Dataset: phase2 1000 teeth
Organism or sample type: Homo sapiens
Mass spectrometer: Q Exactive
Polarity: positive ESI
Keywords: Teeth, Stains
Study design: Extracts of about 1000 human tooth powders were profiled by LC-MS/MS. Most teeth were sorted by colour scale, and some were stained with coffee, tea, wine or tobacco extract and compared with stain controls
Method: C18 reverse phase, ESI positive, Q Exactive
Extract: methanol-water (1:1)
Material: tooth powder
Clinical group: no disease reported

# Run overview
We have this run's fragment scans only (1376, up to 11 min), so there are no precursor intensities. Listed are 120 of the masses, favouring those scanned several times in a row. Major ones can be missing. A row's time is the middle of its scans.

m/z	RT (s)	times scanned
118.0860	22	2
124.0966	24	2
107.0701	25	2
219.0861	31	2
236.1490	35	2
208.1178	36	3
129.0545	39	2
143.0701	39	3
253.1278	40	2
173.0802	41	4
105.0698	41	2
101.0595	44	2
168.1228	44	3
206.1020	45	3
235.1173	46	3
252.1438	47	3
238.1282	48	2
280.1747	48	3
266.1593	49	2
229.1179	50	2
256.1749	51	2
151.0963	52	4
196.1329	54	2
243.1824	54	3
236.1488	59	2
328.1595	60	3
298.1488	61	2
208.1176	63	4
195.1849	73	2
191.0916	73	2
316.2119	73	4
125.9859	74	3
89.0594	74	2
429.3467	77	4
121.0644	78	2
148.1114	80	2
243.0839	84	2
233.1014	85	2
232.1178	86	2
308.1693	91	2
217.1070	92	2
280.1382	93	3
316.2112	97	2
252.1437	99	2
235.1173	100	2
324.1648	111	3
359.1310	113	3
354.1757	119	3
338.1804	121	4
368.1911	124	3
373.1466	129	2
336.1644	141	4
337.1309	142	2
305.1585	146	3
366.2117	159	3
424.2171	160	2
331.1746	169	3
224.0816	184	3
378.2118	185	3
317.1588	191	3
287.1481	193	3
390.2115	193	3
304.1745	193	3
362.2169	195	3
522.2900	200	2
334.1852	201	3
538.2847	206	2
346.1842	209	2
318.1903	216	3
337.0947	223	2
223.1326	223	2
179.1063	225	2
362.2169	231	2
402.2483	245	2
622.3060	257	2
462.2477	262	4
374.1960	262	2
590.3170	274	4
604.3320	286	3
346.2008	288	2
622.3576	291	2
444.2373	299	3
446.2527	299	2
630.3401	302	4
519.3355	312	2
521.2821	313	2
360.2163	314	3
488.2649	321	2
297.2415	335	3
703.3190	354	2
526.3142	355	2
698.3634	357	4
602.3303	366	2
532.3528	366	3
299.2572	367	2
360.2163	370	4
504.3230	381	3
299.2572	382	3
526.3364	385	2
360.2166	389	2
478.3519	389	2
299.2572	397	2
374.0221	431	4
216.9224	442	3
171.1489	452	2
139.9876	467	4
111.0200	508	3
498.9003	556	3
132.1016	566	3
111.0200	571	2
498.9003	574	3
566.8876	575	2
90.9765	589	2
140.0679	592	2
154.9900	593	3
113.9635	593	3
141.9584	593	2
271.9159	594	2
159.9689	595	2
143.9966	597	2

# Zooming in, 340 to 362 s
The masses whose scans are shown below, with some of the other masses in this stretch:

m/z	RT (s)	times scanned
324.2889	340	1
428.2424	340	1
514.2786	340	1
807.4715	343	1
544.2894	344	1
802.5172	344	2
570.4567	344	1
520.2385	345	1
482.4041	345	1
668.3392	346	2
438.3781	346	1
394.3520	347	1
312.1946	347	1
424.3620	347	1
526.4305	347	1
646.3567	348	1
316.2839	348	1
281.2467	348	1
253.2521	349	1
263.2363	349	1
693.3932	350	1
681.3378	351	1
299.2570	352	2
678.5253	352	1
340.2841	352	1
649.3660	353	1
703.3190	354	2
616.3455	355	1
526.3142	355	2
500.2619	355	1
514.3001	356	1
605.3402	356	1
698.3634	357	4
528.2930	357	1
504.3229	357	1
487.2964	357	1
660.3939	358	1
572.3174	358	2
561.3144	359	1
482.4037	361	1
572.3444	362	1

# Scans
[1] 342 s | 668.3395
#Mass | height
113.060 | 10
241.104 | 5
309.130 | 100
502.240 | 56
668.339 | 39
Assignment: Best ion formula, uncertain: C35H51NNaO10+. Another ion of the same compound would help confirm this. Estimated probability 0.89.
Fragment ions:
668.339 = C35H51NNaO10+ (precursor)
502.240 = C25H37NNaO8+
309.130 = C14H22NaO6+
241.104 = C10H18NaO5+
113.060 = C6H9O2+

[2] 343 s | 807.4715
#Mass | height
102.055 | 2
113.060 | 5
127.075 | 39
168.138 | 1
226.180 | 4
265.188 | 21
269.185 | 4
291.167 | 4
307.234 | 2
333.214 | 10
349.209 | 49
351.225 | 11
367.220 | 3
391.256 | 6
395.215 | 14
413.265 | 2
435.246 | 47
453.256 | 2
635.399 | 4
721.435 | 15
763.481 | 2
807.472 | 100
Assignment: Small ions: 127.075 C7H11O2+, 113.060 C6H9O2+. No confident formula. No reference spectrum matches.

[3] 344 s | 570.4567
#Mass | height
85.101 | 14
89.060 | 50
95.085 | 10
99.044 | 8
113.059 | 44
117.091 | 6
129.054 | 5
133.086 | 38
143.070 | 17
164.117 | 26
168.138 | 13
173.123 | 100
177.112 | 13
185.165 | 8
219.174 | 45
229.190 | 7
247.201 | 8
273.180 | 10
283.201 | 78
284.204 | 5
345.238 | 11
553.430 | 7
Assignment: Ion formula C29H64NO9+; adduct and structure open. Estimated probability 0.96. Class: Organooxygen compounds. A better scan would help confirm this.
Fragment ions:
553.430 = C29H61O9+ (loss of NH3)
219.174 = C15H23O+
177.112 = C8H17O4+
168.138 = C10H18NO+
143.070 = C7H11O3+
133.086 = C6H13O3+
129.054 = C6H9O3+
117.091 = C6H13O2+
113.059 = C6H9O2+
99.044 = C5H7O2+
95.085 = C7H11+
89.060 = C4H9O2+
85.101 = C6H13+

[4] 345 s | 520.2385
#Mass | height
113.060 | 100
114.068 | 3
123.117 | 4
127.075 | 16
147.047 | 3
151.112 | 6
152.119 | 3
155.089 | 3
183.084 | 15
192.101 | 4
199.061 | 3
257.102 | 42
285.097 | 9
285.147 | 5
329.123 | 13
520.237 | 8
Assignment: Small ions: 151.112 C10H15O+, 127.075 C7H11O2+, 113.060 C6H9O2+. Formula candidates: C24H42NO7S2+, score 0.08. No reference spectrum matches.

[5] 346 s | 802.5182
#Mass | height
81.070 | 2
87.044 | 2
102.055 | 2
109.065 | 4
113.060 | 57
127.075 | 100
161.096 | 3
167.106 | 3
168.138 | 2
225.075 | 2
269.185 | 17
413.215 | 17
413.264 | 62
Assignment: Small ions: 127.075 C7H11O2+, 113.060 C6H9O2+. No confident formula. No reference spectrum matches.

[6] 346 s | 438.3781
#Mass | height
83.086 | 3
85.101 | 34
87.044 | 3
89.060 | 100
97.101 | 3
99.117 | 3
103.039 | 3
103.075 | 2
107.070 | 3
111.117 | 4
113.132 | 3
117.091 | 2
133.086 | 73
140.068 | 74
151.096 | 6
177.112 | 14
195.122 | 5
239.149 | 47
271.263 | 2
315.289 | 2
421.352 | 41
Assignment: [M+NH4]+ of C23H48O6; a weak lead is 2-[2-[2-[2-(2-tridecoxyethoxy)ethoxy]ethoxy]ethoxy]ethanol, CCCCCCCCCCCCCOCCOCCOCCOCCOCCO or something close to it. Estimated probability 0.52. Class: Organooxygen compounds.
Structure candidates for C23H48O6 [M+NH4]+, most likely first:
2-[2-[2-[2-(2-tridecoxyethoxy)ethoxy]ethoxy]ethoxy]ethanol, CCCCCCCCCCCCCOCCOCCOCCOCCOCCO, p=0.44
none of these, p=0.56
Fragment ions:
421.352 = C23H49O6+ (loss of NH3)
239.149 = C10H23O6+
195.122 = C8H19O5+
151.096 = C6H15O4+
111.117 = C8H15+
85.101 = C6H13+

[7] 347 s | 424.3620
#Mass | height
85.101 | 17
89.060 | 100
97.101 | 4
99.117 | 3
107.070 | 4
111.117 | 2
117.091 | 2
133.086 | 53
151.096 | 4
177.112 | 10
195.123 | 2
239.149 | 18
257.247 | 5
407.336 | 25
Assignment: Likely Laureth-5, CCCCCCCCCCCCOCCOCCOCCOCCOCCO or a close isomer (C22H46O6, [M+NH4]+). Estimated probability 0.82. Class: Organooxygen compounds.
Fragment ions:
407.336 = C22H47O6+ (loss of NH3)
239.149 = C10H23O6+
151.096 = C6H15O4+
107.070 = C4H11O3+
85.101 = C6H13+

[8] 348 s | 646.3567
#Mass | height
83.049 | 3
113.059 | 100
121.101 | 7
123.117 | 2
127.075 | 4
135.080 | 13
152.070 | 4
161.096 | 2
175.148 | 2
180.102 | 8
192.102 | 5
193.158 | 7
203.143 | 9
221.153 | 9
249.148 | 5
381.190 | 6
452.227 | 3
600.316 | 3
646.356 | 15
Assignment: Ion formula C35H52NO10+; adduct and structure open. Estimated probability 0.93.
Fragment ions:
646.356 = C35H52NO10+ (precursor)
381.190 = C20H29O7+
249.148 = C15H21O3+
221.153 = C14H21O2+
203.143 = C14H19O+
193.158 = C13H21O+
192.102 = C11H14NO2+
180.102 = C10H14NO2+
135.080 = C9H11O+
127.075 = C7H11O2+
121.101 = C9H13+
113.059 = C6H9O2+

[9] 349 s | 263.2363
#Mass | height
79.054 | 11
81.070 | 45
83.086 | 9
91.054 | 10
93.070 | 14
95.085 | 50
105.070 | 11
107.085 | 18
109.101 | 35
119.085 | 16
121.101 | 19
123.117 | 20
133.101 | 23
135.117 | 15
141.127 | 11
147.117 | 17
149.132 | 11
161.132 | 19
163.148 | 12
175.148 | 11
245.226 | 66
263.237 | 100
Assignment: Ion formula C18H31O+; adduct and structure open. Estimated probability 1.00. Class: Fatty Acyls.
Fragment ions:
263.237 = C18H31O+ (precursor)
245.226 = C18H29+ (loss of H2O)
175.148 = C13H19+ (loss of C5H12O)
163.148 = C12H19+
161.132 = C12H17+
149.132 = C11H17+
147.117 = C11H15+
141.127 = C9H17O+
135.117 = C10H15+
133.101 = C10H13+
123.117 = C9H15+
121.101 = C9H13+
119.085 = C9H11+
109.101 = C8H13+
107.085 = C8H11+
105.070 = C8H9+
95.085 = C7H11+
93.070 = C7H9+
91.054 = C7H7+
83.086 = C6H11+
81.070 = C6H9+
79.054 = C6H7+

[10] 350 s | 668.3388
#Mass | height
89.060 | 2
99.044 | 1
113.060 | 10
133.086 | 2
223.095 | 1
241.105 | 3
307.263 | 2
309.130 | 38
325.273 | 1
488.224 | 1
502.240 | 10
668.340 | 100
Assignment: Ion formula C35H51NNaO10+; adduct and structure open. Another ion of the same compound would help confirm this. Estimated probability 0.90.
Fragment ions:
668.340 = C35H51NNaO10+ (precursor)
502.240 = C25H37NNaO8+
309.130 = C14H22NaO6+
307.263 = C20H35O2+
241.105 = C10H18NaO5+
113.060 = C6H9O2+

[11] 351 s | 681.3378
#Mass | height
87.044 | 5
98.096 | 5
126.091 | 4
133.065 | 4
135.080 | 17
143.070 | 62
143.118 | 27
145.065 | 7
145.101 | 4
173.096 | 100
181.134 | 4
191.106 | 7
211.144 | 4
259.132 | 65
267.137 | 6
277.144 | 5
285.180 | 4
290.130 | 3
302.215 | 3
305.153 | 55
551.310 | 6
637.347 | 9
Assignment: Small ions: 143.118 C7H15N2O+, 143.070 C7H11O3+, 135.080 C9H11O+, 87.044 C4H7O2+. No confident formula. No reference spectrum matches.

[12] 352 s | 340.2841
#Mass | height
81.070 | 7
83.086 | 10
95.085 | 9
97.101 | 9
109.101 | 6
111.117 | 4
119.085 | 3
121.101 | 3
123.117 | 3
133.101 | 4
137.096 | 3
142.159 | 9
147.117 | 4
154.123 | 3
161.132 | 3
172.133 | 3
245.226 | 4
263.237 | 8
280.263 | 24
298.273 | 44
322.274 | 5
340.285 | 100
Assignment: Ion formula C20H38NO3+; adduct and structure open. Estimated probability 1.00.
Fragment ions:
340.285 = C20H38NO3+ (precursor)
322.274 = C20H36NO2+ (loss of H2O)
298.273 = C18H36NO2+ (loss of C2H2O)
280.263 = C18H34NO+ (loss of C2H4O2)
263.237 = C18H31O+ (loss of C2H7NO2)
245.226 = C18H29+
172.133 = C9H18NO2+
161.132 = C12H17+
154.123 = C9H16NO+
147.117 = C11H15+
142.159 = C9H20N+
137.096 = C9H13O+
133.101 = C10H13+
123.117 = C9H15+
121.101 = C9H13+
119.085 = C9H11+
111.117 = C8H15+
109.101 = C8H13+
97.101 = C7H13+
95.085 = C7H11+
83.086 = C6H11+
81.070 = C6H9+

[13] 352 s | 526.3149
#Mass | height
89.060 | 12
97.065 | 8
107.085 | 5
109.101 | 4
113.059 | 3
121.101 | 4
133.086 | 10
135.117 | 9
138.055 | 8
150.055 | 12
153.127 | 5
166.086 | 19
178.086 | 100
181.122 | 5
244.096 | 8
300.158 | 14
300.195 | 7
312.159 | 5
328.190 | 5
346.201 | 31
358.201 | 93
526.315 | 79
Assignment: Best ion formula, uncertain: C31H44NO6+. Estimated probability 0.79.
Fragment ions:
526.315 = C31H44NO6+ (precursor)
358.201 = C21H28NO4+
346.201 = C20H28NO4+
328.190 = C20H26NO3+
312.159 = C19H22NO3+
300.195 = C19H26NO2+
300.158 = C18H22NO3+
244.096 = C14H14NO3+
181.122 = C11H17O2+
178.086 = C10H12NO2+
166.086 = C9H12NO2+
153.127 = C10H17O+
150.055 = C8H8NO2+
138.055 = C7H8NO2+
135.117 = C10H15+
121.101 = C9H13+
109.101 = C8H13+
107.085 = C8H11+
97.065 = C6H9O+

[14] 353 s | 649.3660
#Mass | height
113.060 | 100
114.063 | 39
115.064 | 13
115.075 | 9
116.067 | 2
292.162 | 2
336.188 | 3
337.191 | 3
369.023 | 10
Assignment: Small ions: 115.075 C6H11O2+, 113.060 C6H9O2+. No confident formula. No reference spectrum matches.

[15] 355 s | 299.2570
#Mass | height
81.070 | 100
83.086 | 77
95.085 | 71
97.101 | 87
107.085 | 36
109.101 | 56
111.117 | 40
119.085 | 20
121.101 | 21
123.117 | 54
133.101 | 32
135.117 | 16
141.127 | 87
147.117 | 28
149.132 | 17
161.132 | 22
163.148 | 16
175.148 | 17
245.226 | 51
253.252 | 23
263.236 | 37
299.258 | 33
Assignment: Ion formula C18H35O3+; adduct and structure open. Estimated probability 1.00.
Fragment ions:
299.258 = C18H35O3+ (precursor)
263.236 = C18H31O+ (loss of 2 H2O)
253.252 = C17H33O+ (loss of CH2O2)
245.226 = C18H29+ (loss of 3 H2O)
163.148 = C12H19+
161.132 = C12H17+
149.132 = C11H17+
147.117 = C11H15+
141.127 = C9H17O+
135.117 = C10H15+
133.101 = C10H13+
123.117 = C9H15+
121.101 = C9H13+
119.085 = C9H11+
111.117 = C8H15+
109.101 = C8H13+
107.085 = C8H11+
97.101 = C7H13+
95.085 = C7H11+
83.086 = C6H11+
81.070 = C6H9+

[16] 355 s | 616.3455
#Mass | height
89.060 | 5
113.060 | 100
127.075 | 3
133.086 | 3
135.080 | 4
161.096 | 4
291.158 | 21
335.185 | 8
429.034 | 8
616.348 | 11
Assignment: Ion C34H50NO9+, likely [M+NH4]+ of C34H46O9; structure open. Estimated probability 0.96. Class: Benzene and substituted derivatives.
Structure candidates for C34H46O9 [M+NH4]+, most likely first:
C#CCOCCOCCOCCOc1ccc(C(C)(C)c2ccc(OCCOCCOCCOC(=O)C(=C)C)cc2)cc1 (in silico), p=0.13
none of these, p=0.87
Fragment ions:
616.348 = C34H50NO9+ (precursor)
335.185 = C19H27O5+
291.158 = C17H23O4+
113.060 = C6H9O2+

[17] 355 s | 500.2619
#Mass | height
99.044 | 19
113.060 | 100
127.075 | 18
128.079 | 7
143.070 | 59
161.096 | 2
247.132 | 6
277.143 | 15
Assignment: Ion C28H38NO7+, likely [M+NH4]+ of C28H34O7; structure open. Estimated probability 0.95. Class: Benzene and substituted derivatives.
Structure candidates for C28H34O7 [M+NH4]+, most likely first:
C=C(C)C(=O)OCCOc1ccc(C(C)(C)c2ccc(OCC(O)COC(=O)C(=C)C)cc2)cc1, p=0.14
C=C(C)C(=O)OCCOc1ccc(C(C)(C)c2ccc(OCCOC(=O)C(=C)COC)cc2)cc1 (in silico), p=0.06
none of these, p=0.80
Fragment ions:
277.143 = C16H21O4+
247.132 = C15H19O3+
143.070 = C7H11O3+
127.075 = C7H11O2+
113.060 = C6H9O2+
99.044 = C5H7O2+

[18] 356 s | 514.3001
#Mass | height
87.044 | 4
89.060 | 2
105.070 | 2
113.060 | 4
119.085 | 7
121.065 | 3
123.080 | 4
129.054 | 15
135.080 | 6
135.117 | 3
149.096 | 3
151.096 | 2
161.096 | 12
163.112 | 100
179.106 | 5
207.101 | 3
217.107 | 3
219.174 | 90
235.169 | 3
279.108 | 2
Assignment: Ion C26H44NO9+, likely [M+NH4]+ of C26H40O9; structure open. Estimated probability 0.79.
Fragment ions:
219.174 = C15H23O+
179.106 = C11H15O2+
163.112 = C11H15O+
161.096 = C11H13O+
135.080 = C9H11O+
129.054 = C6H9O3+
119.085 = C9H11+
113.060 = C6H9O2+

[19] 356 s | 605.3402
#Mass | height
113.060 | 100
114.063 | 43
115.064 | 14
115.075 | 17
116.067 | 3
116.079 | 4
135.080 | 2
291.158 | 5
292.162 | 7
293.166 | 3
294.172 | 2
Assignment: Small ions: 115.075 C6H11O2+, 113.060 C6H9O2+. No confident formula. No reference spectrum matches.

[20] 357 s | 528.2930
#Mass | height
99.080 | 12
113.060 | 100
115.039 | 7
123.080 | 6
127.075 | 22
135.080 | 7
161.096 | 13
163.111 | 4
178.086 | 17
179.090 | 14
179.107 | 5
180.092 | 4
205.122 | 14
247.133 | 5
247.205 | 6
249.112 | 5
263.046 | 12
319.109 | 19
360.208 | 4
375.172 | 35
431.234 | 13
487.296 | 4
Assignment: Ion C30H42NO7+, likely [M+NH4]+ of C30H38O7; structure open. Estimated probability 0.92. Class: Benzene and substituted derivatives.
Fragment ions:
249.112 = C14H17O4+
247.205 = C17H27O+
247.133 = C15H19O3+
205.122 = C13H17O2+
179.107 = C11H15O2+
178.086 = C10H12NO2+
163.111 = C11H15O+
161.096 = C11H13O+
135.080 = C9H11O+
127.075 = C7H11O2+
123.080 = C8H11O+
115.039 = C5H7O3+
113.060 = C6H9O2+
99.080 = C6H11O+

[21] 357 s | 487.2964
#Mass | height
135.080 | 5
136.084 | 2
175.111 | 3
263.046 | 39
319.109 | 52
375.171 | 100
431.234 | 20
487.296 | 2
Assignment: [M+H]+ of C29H43O4P; best candidate, uncertain: CC(C)(C)c1cc2c(c(C(C)(C)C)c1)OP(=O)(O)Oc1c(cc(C(C)(C)C)cc1C(C)(C)C)C2. Estimated probability 0.54. Class: Organic phosphoric acids and derivatives.
Structure candidates for C29H43O4P [M+H]+, most likely first:
CC(C)(C)c1cc2c(c(C(C)(C)C)c1)OP(=O)(O)Oc1c(cc(C(C)(C)C)cc1C(C)(C)C)C2, p=0.54
CC(C)(C)c1ccc2c(C(C)(C)C)c1Cc1c(C(C)(C)C)ccc(c1C(C)(C)C)OP(=O)(O)O2, p=0.04
COP1(=O)Oc2c(cc(C(C)(C)C)cc2C(C)(C)C)-c2cc(C(C)(C)C)cc(C(C)(C)C)c2O1, p=0.04
CC(C)(C)c1cc2c(c(C(C)(C)C)c1)Cc1c(cc(C(C)(C)C)cc1C(C)(C)C)OP(=O)(O)O2, p=0.04
none of these, p=0.34
Fragment ions:
487.296 = C29H44O4P+ (precursor)
431.234 = C25H36O4P+ (loss of C4H8)
375.171 = C21H28O4P+
319.109 = C17H20O4P+
263.046 = C13H12O4P+
135.080 = C9H11O+

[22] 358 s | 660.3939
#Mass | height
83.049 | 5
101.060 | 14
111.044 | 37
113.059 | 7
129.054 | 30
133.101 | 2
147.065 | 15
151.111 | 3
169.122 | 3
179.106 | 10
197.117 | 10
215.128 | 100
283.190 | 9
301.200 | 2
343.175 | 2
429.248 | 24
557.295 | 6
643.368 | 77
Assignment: Ion C33H58NO12+, likely [M+NH4]+ of C33H54O12; structure open. Estimated probability 0.87.
Structure candidates for C33H54O12 [M+NH4]+, most likely first:
CC1(C)COC(=O)CCCCC(=O)OCC(C)(C)COC(=O)CCCCC(=O)OCC(C)(C)COC(=O)CCCCC(=O)OC1, p=0.50
O=C1CCCCC(=O)OCCCCCOC(=O)CCCCC(=O)OCCCCCOC(=O)CCCCC(=O)OCCCCCO1 (in silico), p=0.04
none of these, p=0.46
Fragment ions:
643.368 = C33H55O12+ (loss of NH3)
557.295 = C28H45O11+
429.248 = C22H37O8+
283.190 = C16H27O4+
215.128 = C11H19O4+
197.117 = C11H17O3+
179.106 = C11H15O2+
147.065 = C6H11O4+
129.054 = C6H9O3+
113.059 = C6H9O2+
111.044 = C6H7O2+
101.060 = C5H9O2+
83.049 = C5H7O+

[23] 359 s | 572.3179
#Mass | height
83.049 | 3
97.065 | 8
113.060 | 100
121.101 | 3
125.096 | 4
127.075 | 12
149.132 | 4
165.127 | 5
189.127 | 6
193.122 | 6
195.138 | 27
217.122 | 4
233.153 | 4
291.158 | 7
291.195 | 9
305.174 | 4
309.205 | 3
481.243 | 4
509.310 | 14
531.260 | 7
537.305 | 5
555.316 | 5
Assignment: Ion C32H46NO8+, likely [M+NH4]+ of C32H42O8; structure open. Estimated probability 0.94. Class: Benzene and substituted derivatives.
Fragment ions:
291.195 = C18H27O3+
291.158 = C17H23O4+
233.153 = C15H21O2+
217.122 = C14H17O2+
195.138 = C12H19O2+
193.122 = C12H17O2+
189.127 = C13H17O+
165.127 = C11H17O+
149.132 = C11H17+
127.075 = C7H11O2+
125.096 = C8H13O+
113.060 = C6H9O2+
97.065 = C6H9O+

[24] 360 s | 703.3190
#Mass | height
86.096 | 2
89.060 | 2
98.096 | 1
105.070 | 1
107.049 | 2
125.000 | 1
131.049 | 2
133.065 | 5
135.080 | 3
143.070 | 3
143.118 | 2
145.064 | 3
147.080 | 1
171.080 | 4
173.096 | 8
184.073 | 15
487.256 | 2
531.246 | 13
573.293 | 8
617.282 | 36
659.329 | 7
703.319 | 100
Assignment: Mass differences fit CO2 to 659.329. Small ions: 143.118 C7H15N2O+, 143.070 C7H11O3+, 135.080 C9H11O+, 107.049 C7H7O+, 86.096 C5H12N+. No confident formula. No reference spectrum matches.

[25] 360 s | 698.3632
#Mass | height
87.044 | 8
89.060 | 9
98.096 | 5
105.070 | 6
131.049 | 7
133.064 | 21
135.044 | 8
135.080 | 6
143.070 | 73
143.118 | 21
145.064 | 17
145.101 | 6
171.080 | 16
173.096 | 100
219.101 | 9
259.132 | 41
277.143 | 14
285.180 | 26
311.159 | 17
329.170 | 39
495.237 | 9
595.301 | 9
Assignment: Small ions: 145.101 C11H13+, 143.118 C7H15N2O+, 143.070 C7H11O3+, 135.080 C9H11O+, 105.070 C8H9+, 98.096 C6H12N+, 89.060 C4H9O2+, 87.044 C4H7O2+. Formula candidates: C37H52N3O10+, score 0.37. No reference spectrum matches.

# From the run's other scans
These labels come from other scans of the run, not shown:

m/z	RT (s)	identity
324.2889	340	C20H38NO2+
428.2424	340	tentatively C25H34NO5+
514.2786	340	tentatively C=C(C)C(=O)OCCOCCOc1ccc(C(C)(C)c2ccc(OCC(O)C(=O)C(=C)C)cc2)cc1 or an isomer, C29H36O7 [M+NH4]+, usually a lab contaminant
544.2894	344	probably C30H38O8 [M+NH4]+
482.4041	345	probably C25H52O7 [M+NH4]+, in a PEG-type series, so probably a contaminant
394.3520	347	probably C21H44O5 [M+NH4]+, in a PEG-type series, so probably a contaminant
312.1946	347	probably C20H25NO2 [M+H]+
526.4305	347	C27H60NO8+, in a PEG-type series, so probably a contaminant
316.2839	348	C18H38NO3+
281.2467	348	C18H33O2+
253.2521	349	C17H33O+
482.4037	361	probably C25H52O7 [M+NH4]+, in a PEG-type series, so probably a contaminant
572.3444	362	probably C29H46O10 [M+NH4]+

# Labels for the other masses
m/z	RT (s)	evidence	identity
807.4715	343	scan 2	no label
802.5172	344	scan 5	no label
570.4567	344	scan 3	probably C29H64NO9+, in a PEG-type series, so probably a contaminant
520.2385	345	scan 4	no label
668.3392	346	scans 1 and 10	tentatively C35H51NNaO10+
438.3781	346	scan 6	tentatively 2-[2-[2-[2-(2-tridecoxyethoxy)ethoxy]ethoxy]ethoxy]ethanol or an isomer, C23H48O6 [M+NH4]+, usually a lab contaminant
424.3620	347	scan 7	likely Laureth-5 or an isomer, C22H46O6 [M+NH4]+, usually a lab contaminant
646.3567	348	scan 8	C35H52NO10+
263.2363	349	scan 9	C18H31O+
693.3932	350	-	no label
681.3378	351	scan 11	no label
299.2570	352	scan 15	C18H35O3+
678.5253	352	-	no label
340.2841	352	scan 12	C20H38NO3+
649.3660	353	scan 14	no label
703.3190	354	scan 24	no label
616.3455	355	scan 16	probably C34H46O9 [M+NH4]+
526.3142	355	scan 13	tentatively C31H44NO6+
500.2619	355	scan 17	probably C28H34O7 [M+NH4]+
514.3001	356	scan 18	probably C26H40O9 [M+NH4]+
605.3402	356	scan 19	no label
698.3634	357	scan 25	no label
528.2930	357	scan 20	probably C30H38O7 [M+NH4]+
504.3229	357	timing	probably [M+NH4]+ of the molecule that gives 487.2964 (C29H43O4P), usually a lab contaminant
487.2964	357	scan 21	tentatively CC(C)(C)c1cc2c(c(C(C)(C)C)c1)OP(=O)(O)Oc1c(cc(C(C)(C)C)cc1C(C)(C)C)C2, C29H43O4P [M+H]+, usually a lab contaminant
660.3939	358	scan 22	probably C33H54O12 [M+NH4]+
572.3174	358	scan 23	probably C32H42O8 [M+NH4]+
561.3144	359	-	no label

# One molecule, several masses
- At 357 s, 2 masses probably come from one molecule, tentatively CC(C)(C)c1cc2c(c(C(C)(C)C)c1)OP(=O)(O)Oc1c(cc(C(C)(C)C)cc1C(C)(C)C)C2 (C29H43O4P), usually a lab contaminant: 487.2964 [M+H]+ and 504.3229 [M+NH4]+.